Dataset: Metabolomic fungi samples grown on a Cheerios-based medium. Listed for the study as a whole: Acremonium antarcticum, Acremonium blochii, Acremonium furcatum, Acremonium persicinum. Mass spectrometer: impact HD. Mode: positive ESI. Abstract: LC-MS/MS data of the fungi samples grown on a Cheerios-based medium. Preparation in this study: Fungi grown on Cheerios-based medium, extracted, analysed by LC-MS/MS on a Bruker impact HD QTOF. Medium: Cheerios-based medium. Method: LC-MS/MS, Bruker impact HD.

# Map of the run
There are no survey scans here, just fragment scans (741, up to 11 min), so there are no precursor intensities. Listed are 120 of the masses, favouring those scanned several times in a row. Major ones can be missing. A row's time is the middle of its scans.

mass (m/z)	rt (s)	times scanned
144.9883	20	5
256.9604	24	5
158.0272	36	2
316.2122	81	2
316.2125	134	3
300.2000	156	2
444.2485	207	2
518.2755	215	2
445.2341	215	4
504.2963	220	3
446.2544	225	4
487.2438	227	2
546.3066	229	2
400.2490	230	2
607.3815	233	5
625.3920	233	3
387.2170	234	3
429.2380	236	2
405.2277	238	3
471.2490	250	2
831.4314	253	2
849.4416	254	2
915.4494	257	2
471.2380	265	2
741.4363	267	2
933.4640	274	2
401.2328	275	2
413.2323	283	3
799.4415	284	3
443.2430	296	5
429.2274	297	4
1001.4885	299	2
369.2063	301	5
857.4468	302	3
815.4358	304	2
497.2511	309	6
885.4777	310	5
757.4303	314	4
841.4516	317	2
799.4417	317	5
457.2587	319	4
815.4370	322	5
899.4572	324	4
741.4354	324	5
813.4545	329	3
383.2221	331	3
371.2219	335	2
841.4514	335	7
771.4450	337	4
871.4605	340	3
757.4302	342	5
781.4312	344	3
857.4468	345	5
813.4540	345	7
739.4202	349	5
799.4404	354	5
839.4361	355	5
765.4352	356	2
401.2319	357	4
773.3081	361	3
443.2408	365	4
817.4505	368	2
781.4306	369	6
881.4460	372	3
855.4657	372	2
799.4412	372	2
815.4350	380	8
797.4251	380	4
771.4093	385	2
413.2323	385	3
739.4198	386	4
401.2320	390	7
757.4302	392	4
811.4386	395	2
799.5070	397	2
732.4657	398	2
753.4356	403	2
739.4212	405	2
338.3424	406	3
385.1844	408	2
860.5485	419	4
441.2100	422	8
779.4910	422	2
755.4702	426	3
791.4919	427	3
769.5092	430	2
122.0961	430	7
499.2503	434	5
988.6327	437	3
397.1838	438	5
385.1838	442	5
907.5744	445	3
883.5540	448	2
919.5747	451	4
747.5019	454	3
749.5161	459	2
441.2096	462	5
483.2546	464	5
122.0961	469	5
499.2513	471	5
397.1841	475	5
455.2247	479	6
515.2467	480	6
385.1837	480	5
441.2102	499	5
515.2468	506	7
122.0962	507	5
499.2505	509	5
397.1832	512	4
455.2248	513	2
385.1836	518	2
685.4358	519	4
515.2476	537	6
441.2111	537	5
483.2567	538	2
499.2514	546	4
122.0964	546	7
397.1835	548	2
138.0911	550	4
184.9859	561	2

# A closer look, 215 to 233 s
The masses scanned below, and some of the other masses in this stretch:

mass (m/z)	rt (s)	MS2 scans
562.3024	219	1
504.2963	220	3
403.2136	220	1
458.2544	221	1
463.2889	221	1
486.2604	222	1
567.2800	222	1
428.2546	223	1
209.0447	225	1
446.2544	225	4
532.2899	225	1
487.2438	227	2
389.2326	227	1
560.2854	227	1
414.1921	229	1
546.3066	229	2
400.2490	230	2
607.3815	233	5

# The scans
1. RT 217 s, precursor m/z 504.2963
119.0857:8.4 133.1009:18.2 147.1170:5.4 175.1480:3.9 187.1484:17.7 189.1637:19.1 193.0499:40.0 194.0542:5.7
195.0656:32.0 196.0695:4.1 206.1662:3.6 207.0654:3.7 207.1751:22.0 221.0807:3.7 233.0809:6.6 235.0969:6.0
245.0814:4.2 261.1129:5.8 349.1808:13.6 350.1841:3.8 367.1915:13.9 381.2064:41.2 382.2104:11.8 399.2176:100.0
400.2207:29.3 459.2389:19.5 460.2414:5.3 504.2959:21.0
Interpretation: Mass differences fit C2H7N to 459.2389. Low-mass fragments fit 147.1170 C11H15+, 133.1009 C10H13+, 119.0857 C9H11+. No confident formula. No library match.

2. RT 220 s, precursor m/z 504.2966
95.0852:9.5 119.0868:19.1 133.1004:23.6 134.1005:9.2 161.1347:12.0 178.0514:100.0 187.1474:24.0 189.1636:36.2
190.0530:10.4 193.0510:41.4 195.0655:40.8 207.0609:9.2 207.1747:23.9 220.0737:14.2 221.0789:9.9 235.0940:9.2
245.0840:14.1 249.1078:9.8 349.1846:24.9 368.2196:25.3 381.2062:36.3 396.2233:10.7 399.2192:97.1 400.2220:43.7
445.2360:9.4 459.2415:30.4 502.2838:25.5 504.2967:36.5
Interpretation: Mass differences fit C2H7N to 459.2415. Low-mass fragments fit 119.0868 C9H11+. No confident formula. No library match.

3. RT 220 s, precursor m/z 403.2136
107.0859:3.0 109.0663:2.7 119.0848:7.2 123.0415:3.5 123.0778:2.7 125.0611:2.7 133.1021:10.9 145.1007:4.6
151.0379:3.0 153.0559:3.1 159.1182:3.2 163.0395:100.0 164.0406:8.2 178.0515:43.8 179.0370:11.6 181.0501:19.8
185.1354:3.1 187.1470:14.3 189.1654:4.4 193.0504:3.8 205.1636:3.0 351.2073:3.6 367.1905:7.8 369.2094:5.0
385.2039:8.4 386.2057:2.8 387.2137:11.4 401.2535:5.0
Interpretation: Ion C23H31O6+, likely [M+H]+ of C23H30O6; structure open.
Peak formulas, by exact mass: m/z 385.2039 C23H29O5+ (loss of H2O); m/z 367.1905 C23H27O4+ (loss of 2 H2O); m/z 187.1470 C14H19+; m/z 181.0501 C9H9O4+; m/z 163.0395 C9H7O3+; m/z 145.1007 C11H13+; m/z 133.1021 C10H13+; m/z 119.0848 C9H11+

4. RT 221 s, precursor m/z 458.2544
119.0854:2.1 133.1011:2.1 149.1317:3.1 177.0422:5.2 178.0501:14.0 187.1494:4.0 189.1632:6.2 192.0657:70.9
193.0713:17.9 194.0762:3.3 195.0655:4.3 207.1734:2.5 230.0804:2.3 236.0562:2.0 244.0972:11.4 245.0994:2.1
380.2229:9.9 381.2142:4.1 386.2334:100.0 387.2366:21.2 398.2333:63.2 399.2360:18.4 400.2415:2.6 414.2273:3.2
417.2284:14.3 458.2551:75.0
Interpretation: Ion C26H36NO6+, likely [M+H]+ of C26H35NO6; structure open.
Peak formulas, by exact mass: m/z 458.2551 precursor; m/z 417.2284 C24H33O6+ (loss of C2H3N); m/z 398.2333 C24H32NO4+ (loss of C2H4O2); m/z 386.2334 C23H32NO4+ (loss of C3H4O2); m/z 380.2229 C24H30NO3+ (loss of C2H6O3); m/z 244.0972 C14H14NO3+; m/z 195.0655 C10H11O4+; m/z 192.0657 C10H10NO3+; m/z 189.1632 C14H21+; m/z 178.0501 C9H8NO3+

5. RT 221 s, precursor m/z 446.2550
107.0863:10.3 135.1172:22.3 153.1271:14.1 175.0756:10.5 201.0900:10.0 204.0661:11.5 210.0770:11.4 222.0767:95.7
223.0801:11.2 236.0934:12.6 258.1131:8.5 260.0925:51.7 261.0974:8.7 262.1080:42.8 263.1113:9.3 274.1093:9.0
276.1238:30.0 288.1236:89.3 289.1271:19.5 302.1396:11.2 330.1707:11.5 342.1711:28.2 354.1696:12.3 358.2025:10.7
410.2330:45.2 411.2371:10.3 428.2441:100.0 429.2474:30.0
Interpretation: Ion C25H36NO6+, likely [M+H]+ of C25H35NO6; structure open.
Candidates, with the chance of each: SMTP-2, CC(=CCCC1(C)Oc2c(c(O)cc3c2CN(CCO)C3=O)CC1O)CCC(O)C(C)(C)O as [M+H-H2O]+ (9%); CC(=CCCC1(C)C=Cc2c(O)cc3c(c2O1)CN(CCO)C3=O)CCC(O)C(C)(C)O as [M+H]+ (in silico) (9%); CC1CCC2C(C)(C)C(O)C(O)CC2(C)C12Cc1c(O)cc3c(c1O2)CN(CCO)C3=O as [M+H]+ (7%); CC(=CCCC1(C)C=Cc2c(cc3c(c2O)CN(CCO)C3=O)O1)CCC(O)C(C)(C)O as [M+H]+ (in silico) (4%); something else (71%)
Peak formulas, by exact mass: m/z 428.2441 C25H34NO5+ (loss of H2O); m/z 410.2330 C25H32NO4+ (loss of 2 H2O); m/z 358.2025 C21H28NO4+ (loss of C4H8O2); m/z 342.1711 C20H24NO4+; m/z 330.1707 C19H24NO4+; m/z 302.1396 C17H20NO4+; m/z 288.1236 C16H18NO4+; m/z 276.1238 C15H18NO4+; m/z 274.1093 C15H16NO4+; m/z 262.1080 C14H16NO4+; m/z 260.0925 C14H14NO4+; m/z 258.1131 C15H16NO3+; m/z 236.0934 C12H14NO4+; m/z 222.0767 C11H12NO4+; m/z 210.0770 C10H12NO4+; m/z 204.0661 C11H10NO3+; m/z 201.0900 C13H13O2+; m/z 175.0756 C11H11O2+; m/z 153.1271 C10H17O+; m/z 135.1172 C10H15+; m/z 107.0863 C8H11+

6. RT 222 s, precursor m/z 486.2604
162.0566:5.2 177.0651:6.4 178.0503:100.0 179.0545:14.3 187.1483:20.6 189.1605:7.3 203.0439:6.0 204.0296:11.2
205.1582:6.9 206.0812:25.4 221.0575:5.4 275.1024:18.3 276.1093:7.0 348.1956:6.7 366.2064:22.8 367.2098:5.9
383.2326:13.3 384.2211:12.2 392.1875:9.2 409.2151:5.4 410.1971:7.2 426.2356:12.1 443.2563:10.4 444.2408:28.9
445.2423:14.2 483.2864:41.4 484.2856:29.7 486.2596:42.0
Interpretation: Best ion formula, uncertain: C26H36N3O6+.
Peak formulas, by exact mass: m/z 486.2596 precursor; m/z 444.2408 C25H34NO6+ (loss of CH2N2); m/z 443.2563 C25H35N2O5+ (loss of HNCO); m/z 426.2356 C24H32N3O4+ (loss of C2H4O2); m/z 410.1971 C24H28NO5+ (loss of C2H8N2O); m/z 409.2151 C24H29N2O4+ (loss of C2H7NO2); m/z 392.1875 C24H26NO4+; m/z 383.2326 C23H31N2O3+; m/z 366.2064 C23H28NO3+; m/z 348.1956 C23H26NO2+; m/z 275.1024 C14H15N2O4+; m/z 221.0575 C10H9N2O4+; m/z 206.0812 C11H12NO3+; m/z 205.1582 C14H21O+; m/z 204.0296 C10H6NO4+; m/z 203.0439 C10H7N2O3+; m/z 189.1605 C9H21N2O2+; m/z 187.1483 C14H19+; m/z 178.0503 C9H8NO3+; m/z 177.0651 C9H9N2O2+

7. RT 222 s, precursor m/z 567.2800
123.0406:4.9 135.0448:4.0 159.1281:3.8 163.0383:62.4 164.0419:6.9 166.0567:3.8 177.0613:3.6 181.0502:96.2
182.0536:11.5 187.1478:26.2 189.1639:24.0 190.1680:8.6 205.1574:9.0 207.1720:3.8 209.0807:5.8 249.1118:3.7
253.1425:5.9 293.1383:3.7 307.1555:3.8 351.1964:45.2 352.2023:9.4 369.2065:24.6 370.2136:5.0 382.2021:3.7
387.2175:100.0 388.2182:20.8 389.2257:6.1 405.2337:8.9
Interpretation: Ion C29H43O11+, likely [M+H]+ of C29H42O11; structure open.
Candidates for C29H42O11 [M+H]+, with the chance of each: Stachyboside B, CC1CCC2C(C)(C)C(O)C(O)CC2(C)C12Cc1c(O)cc(COC3OC(CO)C(O)C(O)C3O)c(C=O)c1O2 (21%); something else (79%)
Peak formulas, by exact mass: m/z 387.2175 C23H31O5+; m/z 369.2065 C23H29O4+; m/z 253.1425 C14H21O4+; m/z 209.0807 C11H13O4+; m/z 205.1574 C14H21O+; m/z 189.1639 C14H21+; m/z 187.1478 C14H19+; m/z 181.0502 C9H9O4+; m/z 163.0383 C9H7O3+; m/z 135.0448 C8H7O2+

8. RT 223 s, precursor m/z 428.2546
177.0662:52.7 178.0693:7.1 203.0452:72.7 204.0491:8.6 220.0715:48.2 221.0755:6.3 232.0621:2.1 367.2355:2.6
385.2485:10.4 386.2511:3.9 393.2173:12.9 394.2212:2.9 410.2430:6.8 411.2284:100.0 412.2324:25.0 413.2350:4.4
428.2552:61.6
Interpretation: Ion C24H34N3O4+, likely [M+H]+ of C24H33N3O4; structure open.
Peak formulas, by exact mass: m/z 428.2552 precursor; m/z 411.2284 C24H31N2O4+ (loss of NH3); m/z 410.2430 C24H32N3O3+ (loss of H2O); m/z 393.2173 C24H29N2O3+ (loss of H2O + NH3); m/z 385.2485 C23H33N2O3+ (loss of HNCO); m/z 220.0715 C10H10N3O3+; m/z 203.0452 C10H7N2O3+; m/z 177.0662 C9H9N2O2+

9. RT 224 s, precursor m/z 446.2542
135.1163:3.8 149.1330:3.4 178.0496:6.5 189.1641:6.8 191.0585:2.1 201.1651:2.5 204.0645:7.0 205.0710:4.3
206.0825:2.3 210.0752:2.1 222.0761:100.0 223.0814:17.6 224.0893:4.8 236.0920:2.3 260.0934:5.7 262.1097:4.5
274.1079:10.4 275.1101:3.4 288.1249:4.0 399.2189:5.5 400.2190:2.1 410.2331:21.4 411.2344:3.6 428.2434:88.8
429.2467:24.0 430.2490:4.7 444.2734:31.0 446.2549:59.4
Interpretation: Ion C25H36NO6+, likely [M+H]+ of C25H35NO6; structure open.
Peak formulas, by exact mass: m/z 446.2549 precursor; m/z 428.2434 C25H34NO5+ (loss of H2O); m/z 410.2331 C25H32NO4+ (loss of 2 H2O); m/z 399.2189 C24H31O5+ (loss of CH5NO); m/z 274.1079 C15H16NO4+; m/z 260.0934 C14H14NO4+; m/z 222.0761 C11H12NO4+; m/z 205.0710 C8H13O6+; m/z 204.0645 C11H10NO3+; m/z 189.1641 C14H21+; m/z 178.0496 C9H8NO3+

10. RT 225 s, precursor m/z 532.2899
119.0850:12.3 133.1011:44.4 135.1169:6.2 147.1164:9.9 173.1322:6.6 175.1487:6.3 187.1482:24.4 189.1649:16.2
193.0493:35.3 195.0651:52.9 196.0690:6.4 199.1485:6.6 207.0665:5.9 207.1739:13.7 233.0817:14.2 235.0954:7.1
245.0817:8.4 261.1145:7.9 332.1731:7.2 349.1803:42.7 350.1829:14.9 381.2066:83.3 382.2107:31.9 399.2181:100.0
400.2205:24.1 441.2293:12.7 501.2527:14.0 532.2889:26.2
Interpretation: Mass differences fit C3H9NO2 to 441.2293. Low-mass fragments fit 135.1169 C10H15+, 133.1011 C10H13+. No confident formula. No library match.

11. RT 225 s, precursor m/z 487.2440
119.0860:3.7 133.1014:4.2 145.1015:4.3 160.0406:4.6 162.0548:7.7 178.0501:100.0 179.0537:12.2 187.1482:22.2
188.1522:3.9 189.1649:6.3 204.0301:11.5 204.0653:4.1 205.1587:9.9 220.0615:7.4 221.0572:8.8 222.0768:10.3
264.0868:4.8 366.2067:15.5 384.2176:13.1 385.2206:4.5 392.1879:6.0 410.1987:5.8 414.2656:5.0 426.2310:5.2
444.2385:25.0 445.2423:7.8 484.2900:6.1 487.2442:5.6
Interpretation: Ion C26H35N2O7+, likely [M+H]+ of C26H34N2O7; structure open.
Peak formulas, by exact mass: m/z 487.2442 precursor; m/z 444.2385 C25H34NO6+ (loss of HNCO); m/z 426.2310 C25H32NO5+ (loss of CH3NO2); m/z 410.1987 C24H28NO5+ (loss of C2H7NO2); m/z 392.1879 C24H26NO4+; m/z 384.2176 C23H30NO4+; m/z 366.2067 C23H28NO3+; m/z 264.0868 C13H14NO5+; m/z 222.0768 C11H12NO4+; m/z 221.0572 C10H9N2O4+; m/z 220.0615 C11H10NO4+; m/z 205.1587 C14H21O+; m/z 204.0653 C11H10NO3+; m/z 204.0301 C10H6NO4+; m/z 189.1649 C14H21+; m/z 187.1482 C14H19+; m/z 178.0501 C9H8NO3+; m/z 162.0548 C9H8NO2+; m/z 160.0406 C9H6NO2+; m/z 145.1015 C11H13+; m/z 133.1014 C10H13+

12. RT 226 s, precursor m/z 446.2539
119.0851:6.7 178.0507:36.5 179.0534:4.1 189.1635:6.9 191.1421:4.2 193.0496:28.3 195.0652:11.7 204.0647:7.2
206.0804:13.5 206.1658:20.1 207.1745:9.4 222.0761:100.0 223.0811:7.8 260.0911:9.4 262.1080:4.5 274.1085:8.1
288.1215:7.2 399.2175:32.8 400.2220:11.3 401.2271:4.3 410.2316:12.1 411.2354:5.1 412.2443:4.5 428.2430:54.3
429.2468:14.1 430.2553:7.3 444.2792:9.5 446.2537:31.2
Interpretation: Ion C25H36NO6+, likely [M+H]+ of C25H35NO6; structure open.
Candidates for C25H35NO6 [M+H]+, with the chance of each: CC1CCC2C(C)(C)C(O)C(O)CC2(C)C12Cc1c(O)cc3c(c1O2)CN(CCO)C3=O (44%); CC1CCC2C(C)(C)C(O)C(O)CC2(C)C12Cc1c(O)cc3c(c1O2)C(=O)N(CCO)C3 (in silico) (4%); something else (52%)
Peak formulas, by exact mass: m/z 446.2537 precursor; m/z 428.2430 C25H34NO5+ (loss of H2O); m/z 410.2316 C25H32NO4+ (loss of 2 H2O); m/z 399.2175 C24H31O5+ (loss of CH5NO); m/z 288.1215 C16H18NO4+; m/z 274.1085 C15H16NO4+; m/z 262.1080 C14H16NO4+; m/z 260.0911 C14H14NO4+; m/z 222.0761 C11H12NO4+; m/z 207.1745 C14H23O+; m/z 206.0804 C11H12NO3+; m/z 204.0647 C11H10NO3+; m/z 195.0652 C10H11O4+; m/z 193.0496 C10H9O4+; m/z 191.1421 C13H19O+; m/z 189.1635 C14H21+; m/z 178.0507 C9H8NO3+; m/z 119.0851 C9H11+

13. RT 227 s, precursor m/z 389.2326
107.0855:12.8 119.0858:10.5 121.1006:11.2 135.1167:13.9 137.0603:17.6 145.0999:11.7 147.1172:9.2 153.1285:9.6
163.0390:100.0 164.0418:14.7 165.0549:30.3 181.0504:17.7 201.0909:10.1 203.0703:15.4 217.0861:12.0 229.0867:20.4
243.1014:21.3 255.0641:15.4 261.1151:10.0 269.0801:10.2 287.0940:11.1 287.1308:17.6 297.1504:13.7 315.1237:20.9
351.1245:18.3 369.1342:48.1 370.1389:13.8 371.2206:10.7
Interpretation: Ion C23H33O5+, likely [M+H]+ of C23H32O5; structure open.
Candidates for C23H32O5 [M+H]+, with the chance of each: CC1CCC2C(C)(C)C(O)CCC2(C)C12Cc1c(cc(CO)c(C=O)c1O)O2 (15%); Mer-NF5003E, CC1CCC2C(C)(C)C(O)CCC2(C)C12Cc1c(O)cc(CO)c(C=O)c1O2 (11%); something else (74%)
Peak formulas, by exact mass: m/z 371.2206 C23H31O4+ (loss of H2O); m/z 243.1014 C15H15O3+; m/z 229.0867 C14H13O3+; m/z 217.0861 C13H13O3+; m/z 203.0703 C12H11O3+; m/z 201.0909 C13H13O2+; m/z 181.0504 C9H9O4+; m/z 165.0549 C9H9O3+; m/z 163.0390 C9H7O3+; m/z 153.1285 C10H17O+; m/z 147.1172 C11H15+; m/z 145.0999 C11H13+; m/z 137.0603 C8H9O2+; m/z 135.1167 C10H15+; m/z 121.1006 C9H13+; m/z 119.0858 C9H11+; m/z 107.0855 C8H11+

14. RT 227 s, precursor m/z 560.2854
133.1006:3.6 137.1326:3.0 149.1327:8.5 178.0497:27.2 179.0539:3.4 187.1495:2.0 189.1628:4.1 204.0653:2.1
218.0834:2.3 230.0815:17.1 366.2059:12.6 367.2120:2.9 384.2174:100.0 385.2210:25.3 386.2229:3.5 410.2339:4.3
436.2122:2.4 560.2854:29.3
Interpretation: Low-mass fragments fit 149.1327 C11H17+. Candidate ion formulas, none certain: C30H42NO9+, score 0.23. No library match.

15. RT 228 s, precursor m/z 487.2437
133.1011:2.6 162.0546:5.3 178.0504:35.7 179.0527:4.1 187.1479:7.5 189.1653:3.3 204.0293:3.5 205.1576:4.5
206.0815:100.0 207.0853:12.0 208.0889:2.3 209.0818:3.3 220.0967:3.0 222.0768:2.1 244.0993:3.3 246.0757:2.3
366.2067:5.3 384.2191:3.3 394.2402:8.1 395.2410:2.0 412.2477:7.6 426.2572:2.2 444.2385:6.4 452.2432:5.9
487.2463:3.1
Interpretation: Best ion formula, uncertain: C26H35N2O7+.
Peak formulas, by exact mass: m/z 487.2463 precursor; m/z 444.2385 C25H34NO6+ (loss of HNCO); m/z 412.2477 C25H34NO4+ (loss of CHNO3); m/z 394.2402 C25H32NO3+ (loss of CH3NO4); m/z 366.2067 C23H28NO3+; m/z 206.0815 C11H12NO3+; m/z 205.1576 C14H21O+; m/z 187.1479 C14H19+; m/z 178.0504 C9H8NO3+; m/z 162.0546 C9H8NO2+

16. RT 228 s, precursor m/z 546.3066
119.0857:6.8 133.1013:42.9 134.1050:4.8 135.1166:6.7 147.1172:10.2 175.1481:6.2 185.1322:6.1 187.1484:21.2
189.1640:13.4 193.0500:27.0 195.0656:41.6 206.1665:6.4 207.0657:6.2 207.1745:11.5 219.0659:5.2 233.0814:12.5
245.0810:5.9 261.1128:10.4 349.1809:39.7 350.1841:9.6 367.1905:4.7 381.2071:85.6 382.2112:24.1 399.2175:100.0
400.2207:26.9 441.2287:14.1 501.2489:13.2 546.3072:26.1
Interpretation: Best ion formula, uncertain: C30H44NO8+.
Peak formulas, by exact mass: m/z 546.3072 precursor; m/z 501.2489 C28H37O8+ (loss of C2H7N); m/z 441.2287 C26H33O6+; m/z 399.2175 C24H31O5+; m/z 381.2071 C24H29O4+; m/z 367.1905 C23H27O4+; m/z 261.1128 C15H17O4+; m/z 245.0810 C14H13O4+; m/z 233.0814 C13H13O4+; m/z 219.0659 C12H11O4+; m/z 207.1745 C14H23O+; m/z 207.0657 C11H11O4+; m/z 195.0656 C10H11O4+; m/z 193.0500 C10H9O4+; m/z 189.1640 C14H21+; m/z 187.1484 C14H19+; m/z 185.1322 C14H17+; m/z 175.1481 C13H19+; m/z 147.1172 C11H15+; m/z 135.1166 C10H15+; m/z 133.1013 C10H13+; m/z 119.0857 C9H11+

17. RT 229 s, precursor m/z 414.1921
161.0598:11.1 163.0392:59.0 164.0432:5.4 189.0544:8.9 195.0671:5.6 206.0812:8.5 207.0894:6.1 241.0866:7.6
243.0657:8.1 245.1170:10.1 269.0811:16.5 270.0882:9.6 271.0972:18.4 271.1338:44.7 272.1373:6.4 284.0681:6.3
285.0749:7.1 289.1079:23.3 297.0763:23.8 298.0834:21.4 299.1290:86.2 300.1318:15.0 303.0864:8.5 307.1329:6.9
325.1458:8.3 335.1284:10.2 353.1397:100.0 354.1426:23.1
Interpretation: Candidate ion formulas, none certain: C23H28NO6+, score 0.64. Under C23H28NO6+: fragment formulas: 353.1397 C21H21O5+, 335.1284 C21H19O4+, 307.1329 C20H19O3+, 303.0864 C16H15O6+, 299.1290 C18H19O4+, 297.0763 C17H13O5+, 289.1079 C16H17O5+, 285.0749 C16H13O5+, 271.1338 C17H19O3+, 271.0972 C16H15O4+, 269.0811 C16H13O4+, 245.1170 C15H17O3+, 243.0657 C14H11O4+, 241.0866 C15H13O3+, 206.0812 C11H12NO3+, 189.0544 C11H9O3+, 163.0392 C9H7O3+, 161.0598 C10H9O2+. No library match.

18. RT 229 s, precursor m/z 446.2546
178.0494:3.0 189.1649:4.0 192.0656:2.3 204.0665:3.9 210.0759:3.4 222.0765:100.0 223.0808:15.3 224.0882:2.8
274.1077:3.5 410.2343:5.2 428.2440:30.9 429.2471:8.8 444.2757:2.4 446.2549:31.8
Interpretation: Ion C25H36NO6+, likely [M+H]+ of C25H35NO6; structure open.
Peak formulas, by exact mass: m/z 446.2549 precursor; m/z 428.2440 C25H34NO5+ (loss of H2O); m/z 410.2343 C25H32NO4+ (loss of 2 H2O); m/z 222.0765 C11H12NO4+

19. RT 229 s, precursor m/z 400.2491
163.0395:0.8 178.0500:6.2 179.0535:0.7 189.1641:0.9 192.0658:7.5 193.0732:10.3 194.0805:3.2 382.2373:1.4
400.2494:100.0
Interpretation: Ion C24H34NO4+, likely [M+H]+ of C24H33NO4; structure open.
Candidates for C24H33NO4 [M+H]+, with the chance of each: CC1NC(=O)c2cc(O)c3c(c21)OC12CCC(O)C(C)(C)C1CCC(C)C2(C)C3 (12%); COc1cc2c(c3c1CC1(O3)C(C)CCC3C(C)(C)C(O)CCC31C)CNC2=O (in silico) (6%); CC1CCC2C(C)(C)C(O)CCC23Oc2c(c(O)cc4c2CN(C)C4=O)CC13C (4%); Stachybotrin E, CC1CCC2C(C)(C)C(O)CCC2(C)C12Cc1c(O)cc3c(c1O2)CN(C)C3=O (3%); something else (75%)
Peak formulas, by exact mass: m/z 400.2494 precursor; m/z 382.2373 C24H32NO3+ (loss of H2O); m/z 194.0805 C10H12NO3+; m/z 192.0658 C10H10NO3+; m/z 189.1641 C14H21+; m/z 178.0500 C9H8NO3+; m/z 163.0395 C9H7O3+

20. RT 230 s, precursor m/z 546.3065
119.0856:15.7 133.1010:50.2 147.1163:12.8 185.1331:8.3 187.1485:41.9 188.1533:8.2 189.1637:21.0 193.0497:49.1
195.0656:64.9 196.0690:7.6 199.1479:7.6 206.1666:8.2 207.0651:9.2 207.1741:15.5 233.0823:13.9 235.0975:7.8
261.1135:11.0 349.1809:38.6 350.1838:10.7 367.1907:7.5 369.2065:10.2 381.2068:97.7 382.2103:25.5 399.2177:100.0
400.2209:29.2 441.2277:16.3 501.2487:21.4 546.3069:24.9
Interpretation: Best ion formula, uncertain: C30H44NO8+.
Peak formulas, by exact mass: m/z 546.3069 precursor; m/z 501.2487 C28H37O8+ (loss of C2H7N); m/z 441.2277 C26H33O6+; m/z 399.2177 C24H31O5+; m/z 381.2068 C24H29O4+; m/z 369.2065 C23H29O4+; m/z 367.1907 C23H27O4+; m/z 261.1135 C15H17O4+; m/z 235.0975 C13H15O4+; m/z 233.0823 C13H13O4+; m/z 207.1741 C14H23O+; m/z 207.0651 C11H11O4+; m/z 199.1479 C15H19+; m/z 195.0656 C10H11O4+; m/z 193.0497 C10H9O4+; m/z 189.1637 C14H21+; m/z 187.1485 C14H19+; m/z 185.1331 C14H17+; m/z 147.1163 C11H15+; m/z 133.1010 C10H13+; m/z 119.0856 C9H11+

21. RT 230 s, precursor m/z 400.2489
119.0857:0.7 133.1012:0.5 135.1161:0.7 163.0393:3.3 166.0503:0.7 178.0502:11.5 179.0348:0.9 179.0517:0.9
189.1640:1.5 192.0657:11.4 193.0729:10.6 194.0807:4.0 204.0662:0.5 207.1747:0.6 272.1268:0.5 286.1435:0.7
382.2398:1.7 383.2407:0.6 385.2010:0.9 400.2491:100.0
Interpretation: Ion C24H34NO4+, likely [M+H]+ of C24H33NO4; structure open.
Candidates for C24H33NO4 [M+H]+, with the chance of each: CC1NC(=O)c2cc(O)c3c(c21)OC12CCC(O)C(C)(C)C1CCC(C)C2(C)C3 (12%); COc1cc2c(c3c1CC1(O3)C(C)CCC3C(C)(C)C(O)CCC31C)CNC2=O (in silico) (6%); CC1CCC2C(C)(C)C(O)CCC23Oc2c(c(O)cc4c2CN(C)C4=O)CC13C (4%); Stachybotrin E, CC1CCC2C(C)(C)C(O)CCC2(C)C12Cc1c(O)cc3c(c1O2)CN(C)C3=O (3%); something else (75%)
Peak formulas, by exact mass: m/z 400.2491 precursor; m/z 382.2398 C24H32NO3+ (loss of H2O); m/z 286.1435 C17H20NO3+; m/z 272.1268 C16H18NO3+; m/z 207.1747 C14H23O+; m/z 204.0662 C11H10NO3+; m/z 194.0807 C10H12NO3+; m/z 192.0657 C10H10NO3+; m/z 189.1640 C14H21+; m/z 179.0348 C9H7O4+; m/z 178.0502 C9H8NO3+; m/z 166.0503 C8H8NO3+; m/z 163.0393 C9H7O3+; m/z 135.1161 C10H15+; m/z 133.1012 C10H13+; m/z 119.0857 C9H11+

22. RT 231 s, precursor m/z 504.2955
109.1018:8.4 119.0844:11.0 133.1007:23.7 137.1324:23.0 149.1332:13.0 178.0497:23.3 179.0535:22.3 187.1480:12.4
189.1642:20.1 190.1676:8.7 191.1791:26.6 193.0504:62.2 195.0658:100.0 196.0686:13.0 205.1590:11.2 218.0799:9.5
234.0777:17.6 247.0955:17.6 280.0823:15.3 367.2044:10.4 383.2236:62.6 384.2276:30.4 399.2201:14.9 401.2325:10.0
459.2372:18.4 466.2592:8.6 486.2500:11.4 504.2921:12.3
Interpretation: Mass differences fit C2H7N to 459.2372. Candidate ion formulas, none certain: C28H42NO7+, score 0.62. Under C28H42NO7+: peaks explained: 459.2372 C26H35O7+, 401.2325 C24H33O5+, 383.2236 C24H31O4+, 280.0823 C13H14NO6+, 247.0955 C14H15O4+, 234.0777 C12H12NO4+, 218.0799 C12H12NO3+, 205.1590 C14H21O+, 195.0658 C10H11O4+, 193.0504 C10H9O4+, 191.1791 C14H23+, 189.1642 C14H21+, 187.1480 C14H19+, 178.0497 C9H8NO3+, 149.1332 C11H17+, 137.1324 C10H17+, 133.1007 C10H13+, 119.0844 C9H11+, 109.1018 C8H13+. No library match.

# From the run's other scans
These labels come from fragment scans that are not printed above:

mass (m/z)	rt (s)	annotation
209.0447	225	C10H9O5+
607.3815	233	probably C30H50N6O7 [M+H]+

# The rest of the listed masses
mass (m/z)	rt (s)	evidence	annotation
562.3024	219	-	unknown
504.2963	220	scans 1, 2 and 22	unknown
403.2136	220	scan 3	probably C23H30O6 [M+H]+
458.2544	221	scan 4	probably C26H35NO6 [M+H]+
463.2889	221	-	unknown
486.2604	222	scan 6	tentatively C26H36N3O6+
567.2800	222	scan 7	probably C29H42O11 [M+H]+
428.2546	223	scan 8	probably C24H33N3O4 [M+H]+
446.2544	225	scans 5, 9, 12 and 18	probably C25H35NO6 [M+H]+
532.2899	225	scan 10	unknown
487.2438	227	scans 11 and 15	probably C26H34N2O7 [M+H]+
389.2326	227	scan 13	probably C23H32O5 [M+H]+
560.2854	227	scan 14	unknown
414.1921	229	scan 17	unknown
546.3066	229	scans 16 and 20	tentatively C30H44NO8+
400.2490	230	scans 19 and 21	probably C24H33NO4 [M+H]+